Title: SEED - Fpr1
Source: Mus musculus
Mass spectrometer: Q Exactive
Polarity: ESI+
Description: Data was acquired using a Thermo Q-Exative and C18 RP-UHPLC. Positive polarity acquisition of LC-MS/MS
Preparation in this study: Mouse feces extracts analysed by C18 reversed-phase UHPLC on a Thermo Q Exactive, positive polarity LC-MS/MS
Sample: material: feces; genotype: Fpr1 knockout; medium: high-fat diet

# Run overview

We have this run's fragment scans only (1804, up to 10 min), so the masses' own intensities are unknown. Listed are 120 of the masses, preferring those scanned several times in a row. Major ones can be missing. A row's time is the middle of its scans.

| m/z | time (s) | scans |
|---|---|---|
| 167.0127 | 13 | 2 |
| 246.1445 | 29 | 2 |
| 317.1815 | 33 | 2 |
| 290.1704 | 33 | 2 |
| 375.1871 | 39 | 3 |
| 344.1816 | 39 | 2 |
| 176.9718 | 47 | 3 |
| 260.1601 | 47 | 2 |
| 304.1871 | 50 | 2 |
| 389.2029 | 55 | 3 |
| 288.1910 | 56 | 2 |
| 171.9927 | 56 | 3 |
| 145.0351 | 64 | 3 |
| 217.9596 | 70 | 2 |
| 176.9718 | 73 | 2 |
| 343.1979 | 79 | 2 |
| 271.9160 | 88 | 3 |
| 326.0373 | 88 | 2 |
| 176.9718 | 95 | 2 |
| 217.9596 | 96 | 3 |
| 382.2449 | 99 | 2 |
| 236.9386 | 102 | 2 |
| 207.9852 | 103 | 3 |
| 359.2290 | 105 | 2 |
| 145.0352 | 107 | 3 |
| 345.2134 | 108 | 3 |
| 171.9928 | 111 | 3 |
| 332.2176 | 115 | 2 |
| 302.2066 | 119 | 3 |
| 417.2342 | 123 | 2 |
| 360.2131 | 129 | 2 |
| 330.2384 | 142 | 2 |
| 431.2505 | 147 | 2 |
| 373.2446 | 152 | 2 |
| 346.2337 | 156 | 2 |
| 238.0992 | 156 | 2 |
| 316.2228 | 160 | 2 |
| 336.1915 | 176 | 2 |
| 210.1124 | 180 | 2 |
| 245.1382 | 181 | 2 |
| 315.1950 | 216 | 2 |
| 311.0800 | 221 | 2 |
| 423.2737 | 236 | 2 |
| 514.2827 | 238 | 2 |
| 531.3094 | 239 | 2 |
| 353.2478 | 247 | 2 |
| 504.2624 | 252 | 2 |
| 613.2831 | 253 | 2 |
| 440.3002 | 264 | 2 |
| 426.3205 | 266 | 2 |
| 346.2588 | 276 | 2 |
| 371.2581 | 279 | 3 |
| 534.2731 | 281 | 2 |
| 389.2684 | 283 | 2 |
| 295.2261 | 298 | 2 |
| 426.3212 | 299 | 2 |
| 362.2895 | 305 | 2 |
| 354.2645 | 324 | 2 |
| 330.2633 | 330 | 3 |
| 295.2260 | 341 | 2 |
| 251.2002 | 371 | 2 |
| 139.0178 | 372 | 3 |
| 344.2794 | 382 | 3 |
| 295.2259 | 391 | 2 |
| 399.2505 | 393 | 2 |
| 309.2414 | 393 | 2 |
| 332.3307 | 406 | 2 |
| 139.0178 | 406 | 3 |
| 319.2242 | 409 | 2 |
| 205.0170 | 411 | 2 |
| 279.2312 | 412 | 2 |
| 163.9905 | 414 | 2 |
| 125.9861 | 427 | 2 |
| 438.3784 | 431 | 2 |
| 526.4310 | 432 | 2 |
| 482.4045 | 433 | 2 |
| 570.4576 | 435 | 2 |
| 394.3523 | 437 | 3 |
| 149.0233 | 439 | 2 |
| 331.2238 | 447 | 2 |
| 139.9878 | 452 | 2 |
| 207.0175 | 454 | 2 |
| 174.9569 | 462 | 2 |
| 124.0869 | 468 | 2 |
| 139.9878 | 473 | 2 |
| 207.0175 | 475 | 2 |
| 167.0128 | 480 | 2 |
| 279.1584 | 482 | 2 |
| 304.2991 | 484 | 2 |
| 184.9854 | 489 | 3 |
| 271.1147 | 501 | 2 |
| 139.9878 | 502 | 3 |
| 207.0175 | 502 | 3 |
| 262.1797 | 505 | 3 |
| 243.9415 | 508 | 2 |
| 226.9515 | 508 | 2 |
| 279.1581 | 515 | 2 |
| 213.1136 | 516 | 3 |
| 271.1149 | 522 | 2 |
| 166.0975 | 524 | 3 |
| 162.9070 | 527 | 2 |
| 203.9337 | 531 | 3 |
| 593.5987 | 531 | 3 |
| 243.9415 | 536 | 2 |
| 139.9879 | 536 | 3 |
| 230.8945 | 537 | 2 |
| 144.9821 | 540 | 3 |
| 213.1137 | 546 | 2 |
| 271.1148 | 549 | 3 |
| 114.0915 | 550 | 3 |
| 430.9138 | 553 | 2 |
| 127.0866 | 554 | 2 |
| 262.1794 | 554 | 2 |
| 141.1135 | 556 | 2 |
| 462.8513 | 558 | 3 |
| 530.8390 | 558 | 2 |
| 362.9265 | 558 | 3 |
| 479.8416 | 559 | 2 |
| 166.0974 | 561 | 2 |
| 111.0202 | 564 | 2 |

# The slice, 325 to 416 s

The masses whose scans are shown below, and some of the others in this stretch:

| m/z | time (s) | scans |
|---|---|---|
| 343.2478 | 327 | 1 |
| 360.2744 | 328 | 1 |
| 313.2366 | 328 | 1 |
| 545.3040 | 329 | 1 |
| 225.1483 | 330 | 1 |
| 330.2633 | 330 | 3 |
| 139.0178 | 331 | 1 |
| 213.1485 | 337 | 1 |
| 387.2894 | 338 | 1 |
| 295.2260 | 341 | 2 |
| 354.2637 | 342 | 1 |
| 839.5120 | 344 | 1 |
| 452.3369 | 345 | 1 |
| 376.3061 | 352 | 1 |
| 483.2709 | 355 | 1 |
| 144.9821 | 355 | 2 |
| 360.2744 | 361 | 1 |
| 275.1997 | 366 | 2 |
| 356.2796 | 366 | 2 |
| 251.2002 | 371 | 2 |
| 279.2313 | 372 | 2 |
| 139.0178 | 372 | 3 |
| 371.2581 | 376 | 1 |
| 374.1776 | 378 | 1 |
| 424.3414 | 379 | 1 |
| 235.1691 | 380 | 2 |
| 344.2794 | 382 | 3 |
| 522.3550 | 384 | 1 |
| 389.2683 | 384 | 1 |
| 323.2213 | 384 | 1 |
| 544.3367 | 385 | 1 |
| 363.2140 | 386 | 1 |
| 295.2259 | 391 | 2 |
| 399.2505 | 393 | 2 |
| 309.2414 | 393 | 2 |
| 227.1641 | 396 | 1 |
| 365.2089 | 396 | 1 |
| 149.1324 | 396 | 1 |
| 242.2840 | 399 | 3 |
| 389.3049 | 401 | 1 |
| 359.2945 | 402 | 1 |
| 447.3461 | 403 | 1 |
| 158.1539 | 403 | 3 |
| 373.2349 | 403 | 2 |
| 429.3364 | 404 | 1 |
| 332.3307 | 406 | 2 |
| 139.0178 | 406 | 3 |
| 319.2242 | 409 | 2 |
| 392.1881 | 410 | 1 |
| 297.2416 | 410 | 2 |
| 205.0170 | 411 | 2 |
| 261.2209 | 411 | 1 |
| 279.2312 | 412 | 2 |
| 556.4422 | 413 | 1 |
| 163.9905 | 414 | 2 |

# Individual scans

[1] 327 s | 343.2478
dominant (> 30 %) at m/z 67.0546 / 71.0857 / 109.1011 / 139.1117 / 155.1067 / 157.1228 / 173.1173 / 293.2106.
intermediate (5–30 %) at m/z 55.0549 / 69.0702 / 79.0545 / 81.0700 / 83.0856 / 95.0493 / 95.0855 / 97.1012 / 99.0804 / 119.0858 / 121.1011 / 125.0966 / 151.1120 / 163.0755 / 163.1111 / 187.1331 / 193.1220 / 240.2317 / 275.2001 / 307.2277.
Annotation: Tentatively the lipid FA 18:2;O3 methyl ester (C19H34O5, [M+H]+).
Annotated peaks:
55.0549 C4H7+
67.0546 C5H7+
69.0702 C5H9+
71.0857 C5H11+
79.0545 C6H7+
81.0700 C6H9+
83.0856 C6H11+
95.0493 C6H7O+
95.0855 C7H11+
97.1012 C7H13+
99.0804 C6H11O+
109.1011 C8H13+
119.0858 C9H11+
121.1011 C9H13+
125.0966 C8H13O+
139.1117 C9H15O+
151.1120 C10H15O+
155.1067 C9H15O2+
157.1228 C9H17O2+
163.0755 C10H11O2+
163.1111 C11H15O+
173.1173 C9H17O3+
187.1331 C10H19O3+
275.2001 C18H27O2+
293.2106 C18H29O3+
307.2277 C19H31O3+

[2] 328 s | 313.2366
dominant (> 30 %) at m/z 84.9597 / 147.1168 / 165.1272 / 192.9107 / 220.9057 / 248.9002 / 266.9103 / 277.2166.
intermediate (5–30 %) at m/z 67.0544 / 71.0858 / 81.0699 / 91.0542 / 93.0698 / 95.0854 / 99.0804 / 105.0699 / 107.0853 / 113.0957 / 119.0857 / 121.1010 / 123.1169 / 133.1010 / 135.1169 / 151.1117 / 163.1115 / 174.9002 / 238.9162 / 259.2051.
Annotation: Ion C18H33O4+, likely [M+H]+ of C18H32O4; structure open.
Annotated peaks:
67.0544 C5H7+
71.0858 C5H11+
81.0699 C6H9+
91.0542 C7H7+
93.0698 C7H9+
95.0854 C7H11+
99.0804 C6H11O+
105.0699 C8H9+
107.0853 C8H11+
113.0957 C7H13O+
119.0857 C9H11+
121.1010 C9H13+
123.1169 C9H15+
133.1010 C10H13+
135.1169 C10H15+
147.1168 C11H15+
151.1117 C10H15O+
163.1115 C11H15O+
165.1272 C11H17O+
259.2051 C18H27O+
277.2166 C18H29O2+

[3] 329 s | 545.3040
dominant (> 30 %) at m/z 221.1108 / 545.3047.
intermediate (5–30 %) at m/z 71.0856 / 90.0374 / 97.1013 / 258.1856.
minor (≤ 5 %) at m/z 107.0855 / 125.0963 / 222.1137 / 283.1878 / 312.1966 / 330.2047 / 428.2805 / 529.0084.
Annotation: Fragments with one fitting formula: 97.1013 C7H13+, 71.0856 C5H11+.

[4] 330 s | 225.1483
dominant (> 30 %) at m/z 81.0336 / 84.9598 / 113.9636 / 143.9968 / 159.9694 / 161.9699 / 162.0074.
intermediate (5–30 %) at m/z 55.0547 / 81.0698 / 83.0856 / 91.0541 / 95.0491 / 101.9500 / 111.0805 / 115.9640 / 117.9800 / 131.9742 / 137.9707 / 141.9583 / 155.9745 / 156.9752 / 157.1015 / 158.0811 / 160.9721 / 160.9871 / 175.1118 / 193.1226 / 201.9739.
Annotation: Composition C13H21O3+; not identified further. A better scan would help confirm this. Much of the strong signal is not assigned to this ion.

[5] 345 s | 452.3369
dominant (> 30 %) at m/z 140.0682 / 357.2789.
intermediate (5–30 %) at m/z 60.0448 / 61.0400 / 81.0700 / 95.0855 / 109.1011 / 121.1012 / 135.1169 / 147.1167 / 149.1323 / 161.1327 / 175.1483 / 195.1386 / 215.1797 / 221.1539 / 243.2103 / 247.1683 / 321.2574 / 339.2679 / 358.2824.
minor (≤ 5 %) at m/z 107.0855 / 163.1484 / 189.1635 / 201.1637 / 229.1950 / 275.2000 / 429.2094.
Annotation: Ion C26H46NO5+, likely [M+NH4]+ of C26H42O5; structure open. Likely class: Steroids and steroid derivatives.
Structure candidates for C26H42O5 [M+NH4]+, most likely first:
CC(=O)OC1CC2CC(O)CCC2(C)C2CCC3(C)C(C(C)CCC(=O)O)CCC3C12, p=0.11
CC(=O)OC1CCC2(C)C(CCC3C2CC(O)C2(C)C(C(C)CCC(=O)O)CCC32)C1, p=0.10
CC(=O)OC1CCC2(C)C(C1)CC(O)C1C2CCC2(C)C(C(C)CCC(=O)O)CCC12, p=0.09
CC(=O)OC1CC2C(CCC3CC(O)CCC32C)C2CCC(C(C)CCC(=O)O)C12C, p=0.05
none of these, p=0.65
Annotated peaks:
81.0700 C6H9+
95.0855 C7H11+
109.1011 C8H13+
121.1012 C9H13+
135.1169 C10H15+
147.1167 C11H15+
149.1323 C11H17+
161.1327 C12H17+
175.1483 C13H19+
189.1635 C14H21+
195.1386 C12H19O2+
215.1797 C16H23+
221.1539 C14H21O2+
229.1950 C17H25+
243.2103 C18H27+
247.1683 C16H23O2+
321.2574 C24H33+
339.2679 C24H35O+
357.2789 C24H37O2+

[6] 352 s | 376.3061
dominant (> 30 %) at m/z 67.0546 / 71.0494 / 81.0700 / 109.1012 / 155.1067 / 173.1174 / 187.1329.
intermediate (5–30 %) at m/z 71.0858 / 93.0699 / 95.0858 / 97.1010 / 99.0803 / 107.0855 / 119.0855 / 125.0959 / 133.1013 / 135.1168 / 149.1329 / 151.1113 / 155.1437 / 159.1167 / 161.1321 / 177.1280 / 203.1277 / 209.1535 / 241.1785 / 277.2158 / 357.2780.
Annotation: Ion C20H42NO5+, likely [M+NH4]+ of C20H38O5; structure open. Likely class: Fatty Acyls.
Annotated peaks:
67.0546 C5H7+
71.0494 C4H7O+
71.0858 C5H11+
81.0700 C6H9+
93.0699 C7H9+
95.0858 C7H11+
97.1010 C7H13+
99.0803 C6H11O+
107.0855 C8H11+
109.1012 C8H13+
119.0855 C9H11+
125.0959 C8H13O+
133.1013 C10H13+
135.1168 C10H15+
149.1329 C11H17+
151.1113 C10H15O+
155.1067 C9H15O2+
155.1437 C10H19O+
159.1167 C12H15+
161.1321 C12H17+
173.1174 C9H17O3+
177.1280 C12H17O+
187.1329 C10H19O3+
203.1277 C10H19O4+
277.2158 C18H29O2+

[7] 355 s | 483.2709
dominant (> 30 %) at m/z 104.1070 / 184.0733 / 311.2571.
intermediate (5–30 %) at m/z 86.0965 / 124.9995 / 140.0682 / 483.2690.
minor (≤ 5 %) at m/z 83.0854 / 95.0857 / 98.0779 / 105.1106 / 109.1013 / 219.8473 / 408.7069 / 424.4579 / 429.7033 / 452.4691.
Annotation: Fragments with one fitting formula: 104.1070 C5H14NO+, 86.0965 C5H12N+. Possible markers: 104.1070 (choline).

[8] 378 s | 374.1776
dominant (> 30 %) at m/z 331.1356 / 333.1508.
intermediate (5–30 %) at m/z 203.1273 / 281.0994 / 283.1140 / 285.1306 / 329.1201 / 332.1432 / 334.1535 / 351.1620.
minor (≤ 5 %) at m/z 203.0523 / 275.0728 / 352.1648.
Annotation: Likely metal adduct ion.

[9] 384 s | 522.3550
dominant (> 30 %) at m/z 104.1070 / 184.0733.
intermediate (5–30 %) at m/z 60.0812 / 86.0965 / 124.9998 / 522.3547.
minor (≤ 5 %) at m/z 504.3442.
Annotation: lysophosphatidylcholine; LPC 18:1; C26H52NO7P; [M+H]+.
Annotated peaks:
60.0812 C3H10N+
86.0965 C5H12N+
104.1070 C5H14NO+
124.9998 C2H6O4P+
184.0733 C5H15NO4P+
504.3442 C26H51NO6P+
522.3547 C26H53NO7P+ precursor

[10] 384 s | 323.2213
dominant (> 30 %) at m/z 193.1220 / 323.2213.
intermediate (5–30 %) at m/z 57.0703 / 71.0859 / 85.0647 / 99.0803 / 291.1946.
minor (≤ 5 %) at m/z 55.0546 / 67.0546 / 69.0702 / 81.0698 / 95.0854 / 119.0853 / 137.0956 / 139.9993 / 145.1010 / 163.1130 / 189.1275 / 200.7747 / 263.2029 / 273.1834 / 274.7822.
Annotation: Tentatively the lipid FA 18:4;O2 methyl ester (C19H30O4, [M+H]+).
Annotated peaks:
55.0546 C4H7+
57.0703 C4H9+
67.0546 C5H7+
69.0702 C5H9+
71.0859 C5H11+
81.0698 C6H9+
85.0647 C5H9O+
95.0854 C7H11+
99.0803 C6H11O+
119.0853 C9H11+
137.0956 C9H13O+
145.1010 C11H13+
189.1275 C13H17O+
193.1220 C12H17O2+
291.1946 C18H27O3+
323.2213 C19H31O4+ precursor

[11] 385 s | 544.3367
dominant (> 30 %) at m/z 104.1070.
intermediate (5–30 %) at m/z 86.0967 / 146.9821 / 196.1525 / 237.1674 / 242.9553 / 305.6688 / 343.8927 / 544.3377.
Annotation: Comes out with scan 9, and together they fit one molecule, C26H52NO7P, as [M+H]+ there and [M+Na]+ here. Tentatively the lipid LPC 18:1 (C26H52NO7P, [M+Na]+).
Annotated peaks:
86.0967 C5H12N+
104.1070 C5H14NO+
146.9821 C2H5NaO4P+
544.3377 C26H52NNaO7P+ precursor

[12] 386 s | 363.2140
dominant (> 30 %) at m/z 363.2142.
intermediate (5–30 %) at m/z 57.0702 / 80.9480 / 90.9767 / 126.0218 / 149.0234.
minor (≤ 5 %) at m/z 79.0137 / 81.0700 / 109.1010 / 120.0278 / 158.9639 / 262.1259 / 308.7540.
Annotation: Best ion formula, uncertain: C19H32NaO5+. Another ion of the same compound would help confirm this.

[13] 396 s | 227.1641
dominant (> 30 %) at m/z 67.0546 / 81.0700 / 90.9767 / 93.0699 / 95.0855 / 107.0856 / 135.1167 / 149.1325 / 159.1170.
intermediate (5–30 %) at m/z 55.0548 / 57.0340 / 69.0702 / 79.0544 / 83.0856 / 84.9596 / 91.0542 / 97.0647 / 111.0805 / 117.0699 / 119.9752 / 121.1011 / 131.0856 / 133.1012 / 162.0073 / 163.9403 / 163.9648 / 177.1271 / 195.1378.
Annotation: Ion C13H23O3+, likely [M+H]+ of C13H22O3; structure open. Likely class: Fatty Acyls.
Annotated peaks:
55.0548 C4H7+
57.0340 C3H5O+
67.0546 C5H7+
69.0702 C5H9+
79.0544 C6H7+
81.0700 C6H9+
83.0856 C6H11+
91.0542 C7H7+
93.0699 C7H9+
95.0855 C7H11+
97.0647 C6H9O+
107.0856 C8H11+
111.0805 C7H11O+
117.0699 C9H9+
121.1011 C9H13+
131.0856 C10H11+
133.1012 C10H13+
135.1167 C10H15+
149.1325 C11H17+
159.1170 C12H15+
177.1271 C12H17O+
195.1378 C12H19O2+

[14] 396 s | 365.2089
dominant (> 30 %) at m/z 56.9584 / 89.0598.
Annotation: Best ion formula, uncertain: C19H34KO4+. Another ion of the same compound would help confirm this.

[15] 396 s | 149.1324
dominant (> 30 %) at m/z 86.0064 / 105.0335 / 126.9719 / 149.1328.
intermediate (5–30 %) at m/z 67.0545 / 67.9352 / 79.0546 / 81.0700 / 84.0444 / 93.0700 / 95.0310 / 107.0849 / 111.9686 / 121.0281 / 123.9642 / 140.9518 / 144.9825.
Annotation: Composition C11H17+; not identified further. A better scan would help confirm this.

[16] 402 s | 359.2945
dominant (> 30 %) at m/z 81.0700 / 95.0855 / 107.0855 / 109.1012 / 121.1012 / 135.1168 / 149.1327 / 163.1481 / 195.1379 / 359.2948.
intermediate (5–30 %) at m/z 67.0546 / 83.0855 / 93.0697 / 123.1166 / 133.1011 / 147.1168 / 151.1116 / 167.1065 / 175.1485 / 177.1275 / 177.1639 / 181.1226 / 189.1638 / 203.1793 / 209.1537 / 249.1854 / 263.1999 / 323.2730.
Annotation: [M+H-H2O]+ of Lithocholic acid (C24H40O3); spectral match. CC(CCC(=O)O)C1CCC2C3CCC4CC(O)CCC4(C)C3CCC12C. Compound class: Lipids and lipid-like molecules > Steroids and steroid derivatives.
Annotated peaks:
67.0546 C5H7+
81.0700 C6H9+
83.0855 C6H11+
93.0697 C7H9+
95.0855 C7H11+
107.0855 C8H11+
109.1012 C8H13+
121.1012 C9H13+
123.1166 C9H15+
133.1011 C10H13+
135.1168 C10H15+
147.1168 C11H15+
149.1327 C11H17+
163.1481 C12H19+
167.1065 C10H15O2+
175.1485 C13H19+
177.1275 C12H17O+
177.1639 C13H21+
181.1226 C11H17O2+
189.1638 C14H21+
195.1379 C12H19O2+
203.1793 C15H23+
209.1537 C13H21O2+
249.1854 C16H25O2+
263.1999 C17H27O2+
323.2730 C24H35+
359.2948 C24H39O2+ precursor

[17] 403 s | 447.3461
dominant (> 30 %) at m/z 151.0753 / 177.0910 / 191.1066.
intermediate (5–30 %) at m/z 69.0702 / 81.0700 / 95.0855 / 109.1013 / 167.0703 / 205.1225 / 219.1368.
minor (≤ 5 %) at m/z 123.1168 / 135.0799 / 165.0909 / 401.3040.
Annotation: Composition C28H47O4+; not identified further. Likely class: Prenol lipids.
Annotated peaks:
69.0702 C5H9+
81.0700 C6H9+
95.0855 C7H11+
109.1013 C8H13+
123.1168 C9H15+
151.0753 C9H11O2+
167.0703 C9H11O3+
177.0910 C11H13O2+
191.1066 C12H15O2+
205.1225 C13H17O2+

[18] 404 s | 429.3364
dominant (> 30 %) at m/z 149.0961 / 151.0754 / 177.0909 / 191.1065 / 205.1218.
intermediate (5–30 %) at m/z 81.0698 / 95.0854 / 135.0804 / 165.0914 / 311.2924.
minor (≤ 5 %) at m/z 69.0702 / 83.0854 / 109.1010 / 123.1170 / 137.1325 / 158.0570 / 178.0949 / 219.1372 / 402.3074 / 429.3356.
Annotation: Composition C28H45O3+; not identified further. Likely class: Prenol lipids.
Structure candidates, most likely first:
13'-Carboxy-gamma-tocopherol, Cc1c(O)cc2c(c1C)OC(C)(CCCC(C)CCCC(C)CCCC(C)C(=O)O)CC2 as [M+H-H2O]+, p=0.14
CC(C)=CCCC(C)=CCCC(C)=CCCC(C)(O)CCc1cc(O)c(C)c(C)c1O as [M+H]+, p=0.05
CC(C)=CCCC(C)=CCCC(C)=CCCC(C)(O)CCc1c(C)c(O)cc(C)c1O as [M+H]+, p=0.04
none of these, p=0.77
Annotated peaks:
69.0702 C5H9+
81.0698 C6H9+
95.0854 C7H11+
109.1010 C8H13+
123.1170 C9H15+
135.0804 C9H11O+
149.0961 C10H13O+
151.0754 C9H11O2+
165.0914 C10H13O2+
177.0909 C11H13O2+
191.1065 C12H15O2+
205.1218 C13H17O2+
429.3356 C28H45O3+ precursor

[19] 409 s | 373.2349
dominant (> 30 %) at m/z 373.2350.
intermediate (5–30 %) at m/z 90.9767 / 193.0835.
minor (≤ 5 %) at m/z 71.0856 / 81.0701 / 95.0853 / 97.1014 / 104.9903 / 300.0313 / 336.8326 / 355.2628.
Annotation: Best ion formula, uncertain: C21H34NaO4+.

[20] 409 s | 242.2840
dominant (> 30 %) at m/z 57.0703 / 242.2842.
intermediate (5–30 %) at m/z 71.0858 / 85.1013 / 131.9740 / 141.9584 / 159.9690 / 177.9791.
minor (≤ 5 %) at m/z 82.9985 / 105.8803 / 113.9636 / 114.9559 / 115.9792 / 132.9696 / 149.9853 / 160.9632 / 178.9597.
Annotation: Composition C16H36N+; not identified further. Likely class: Organonitrogen compounds. A better scan would help confirm this.
Annotated peaks:
57.0703 C4H9+
71.0858 C5H11+
85.1013 C6H13+
242.2842 C16H36N+ precursor

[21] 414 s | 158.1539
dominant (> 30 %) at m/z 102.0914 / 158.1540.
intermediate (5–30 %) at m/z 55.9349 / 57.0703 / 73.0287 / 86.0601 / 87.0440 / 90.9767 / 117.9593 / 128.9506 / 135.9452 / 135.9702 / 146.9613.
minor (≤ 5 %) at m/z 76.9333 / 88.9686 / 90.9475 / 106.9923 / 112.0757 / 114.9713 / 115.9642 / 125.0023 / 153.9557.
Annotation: Ion C9H20NO+, likely [M+H]+ of C9H19NO; structure open.

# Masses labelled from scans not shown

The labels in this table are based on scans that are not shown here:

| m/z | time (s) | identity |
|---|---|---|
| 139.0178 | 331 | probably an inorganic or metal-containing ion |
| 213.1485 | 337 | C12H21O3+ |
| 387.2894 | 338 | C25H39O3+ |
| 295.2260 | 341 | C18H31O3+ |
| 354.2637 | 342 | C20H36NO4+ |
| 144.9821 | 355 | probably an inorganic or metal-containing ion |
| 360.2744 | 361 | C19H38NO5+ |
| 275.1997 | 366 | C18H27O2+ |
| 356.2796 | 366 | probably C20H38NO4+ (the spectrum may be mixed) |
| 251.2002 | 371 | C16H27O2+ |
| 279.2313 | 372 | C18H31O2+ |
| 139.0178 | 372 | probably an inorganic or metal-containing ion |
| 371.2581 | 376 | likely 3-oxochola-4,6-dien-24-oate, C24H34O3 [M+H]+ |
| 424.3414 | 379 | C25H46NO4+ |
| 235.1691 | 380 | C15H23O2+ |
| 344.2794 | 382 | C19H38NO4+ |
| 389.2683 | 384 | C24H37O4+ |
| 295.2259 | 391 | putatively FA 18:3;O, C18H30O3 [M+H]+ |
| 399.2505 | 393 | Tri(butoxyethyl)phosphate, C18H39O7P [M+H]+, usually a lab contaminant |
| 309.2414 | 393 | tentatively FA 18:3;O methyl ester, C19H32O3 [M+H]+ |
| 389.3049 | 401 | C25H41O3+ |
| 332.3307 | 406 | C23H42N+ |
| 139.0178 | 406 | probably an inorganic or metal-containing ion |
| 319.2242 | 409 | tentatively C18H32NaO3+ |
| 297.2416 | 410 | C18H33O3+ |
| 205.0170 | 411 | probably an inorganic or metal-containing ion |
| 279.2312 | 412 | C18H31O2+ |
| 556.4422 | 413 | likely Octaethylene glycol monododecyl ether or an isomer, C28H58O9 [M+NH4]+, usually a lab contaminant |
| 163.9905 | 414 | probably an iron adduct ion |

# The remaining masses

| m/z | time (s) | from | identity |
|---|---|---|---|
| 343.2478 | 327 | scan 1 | tentatively FA 18:2;O3 methyl ester, C19H34O5 [M+H]+ |
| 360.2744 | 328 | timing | probably [M+NH4]+ of the molecule that gives 343.2478 (tentatively FA 18:2;O3 methyl ester) |
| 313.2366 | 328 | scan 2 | probably C18H32O4 [M+H]+ |
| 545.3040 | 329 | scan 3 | unlabelled |
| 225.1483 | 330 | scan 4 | probably C13H21O3+ (the spectrum may be mixed) |
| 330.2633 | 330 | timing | probably [M+NH4]+ of the molecule that gives 313.2366 (C18H32O4) |
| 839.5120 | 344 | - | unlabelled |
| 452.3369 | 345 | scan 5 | probably C26H42O5 [M+NH4]+ |
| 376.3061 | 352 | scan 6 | probably C20H38O5 [M+NH4]+ |
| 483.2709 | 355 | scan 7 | unlabelled |
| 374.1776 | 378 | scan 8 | probably a metal adduct ion |
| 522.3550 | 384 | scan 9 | LPC 18:1, C26H52NO7P [M+H]+ |
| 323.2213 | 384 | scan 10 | tentatively FA 18:4;O2 methyl ester, C19H30O4 [M+H]+ |
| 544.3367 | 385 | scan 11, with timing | probably [M+Na]+ of the molecule that gives 522.3550 (LPC 18:1) |
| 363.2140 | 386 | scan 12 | tentatively C19H32NaO5+ |
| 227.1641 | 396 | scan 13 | probably C13H22O3 [M+H]+ |
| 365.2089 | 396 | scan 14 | tentatively C19H34KO4+ |
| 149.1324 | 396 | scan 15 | probably C11H17+ |
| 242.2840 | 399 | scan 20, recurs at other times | probably C16H36N+ (perhaps background, or a peak's tail) |
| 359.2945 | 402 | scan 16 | putatively Lithocholic acid, C24H40O3 [M+H-H2O]+ |
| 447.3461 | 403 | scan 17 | C28H47O4+ |
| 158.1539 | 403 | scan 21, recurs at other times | probably C9H19NO [M+H]+ (perhaps background, or a peak's tail) |
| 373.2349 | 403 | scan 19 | tentatively C21H34NaO4+ |
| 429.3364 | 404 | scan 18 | C28H45O3+ |
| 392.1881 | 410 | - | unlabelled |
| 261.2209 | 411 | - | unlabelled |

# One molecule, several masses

- At 327 s, 2 masses probably come from one molecule, tentatively FA 18:2;O3 methyl ester (C19H34O5): 343.2478 [M+H]+ and 360.2744 [M+NH4]+.
- At 328 s, 2 masses probably come from one molecule, C18H32O4: 313.2366 [M+H]+ and 330.2633 [M+NH4]+.
- At 384 s, 2 masses probably come from one molecule, LPC 18:1 (C26H52NO7P): 522.3550 [M+H]+ and 544.3367 [M+Na]+.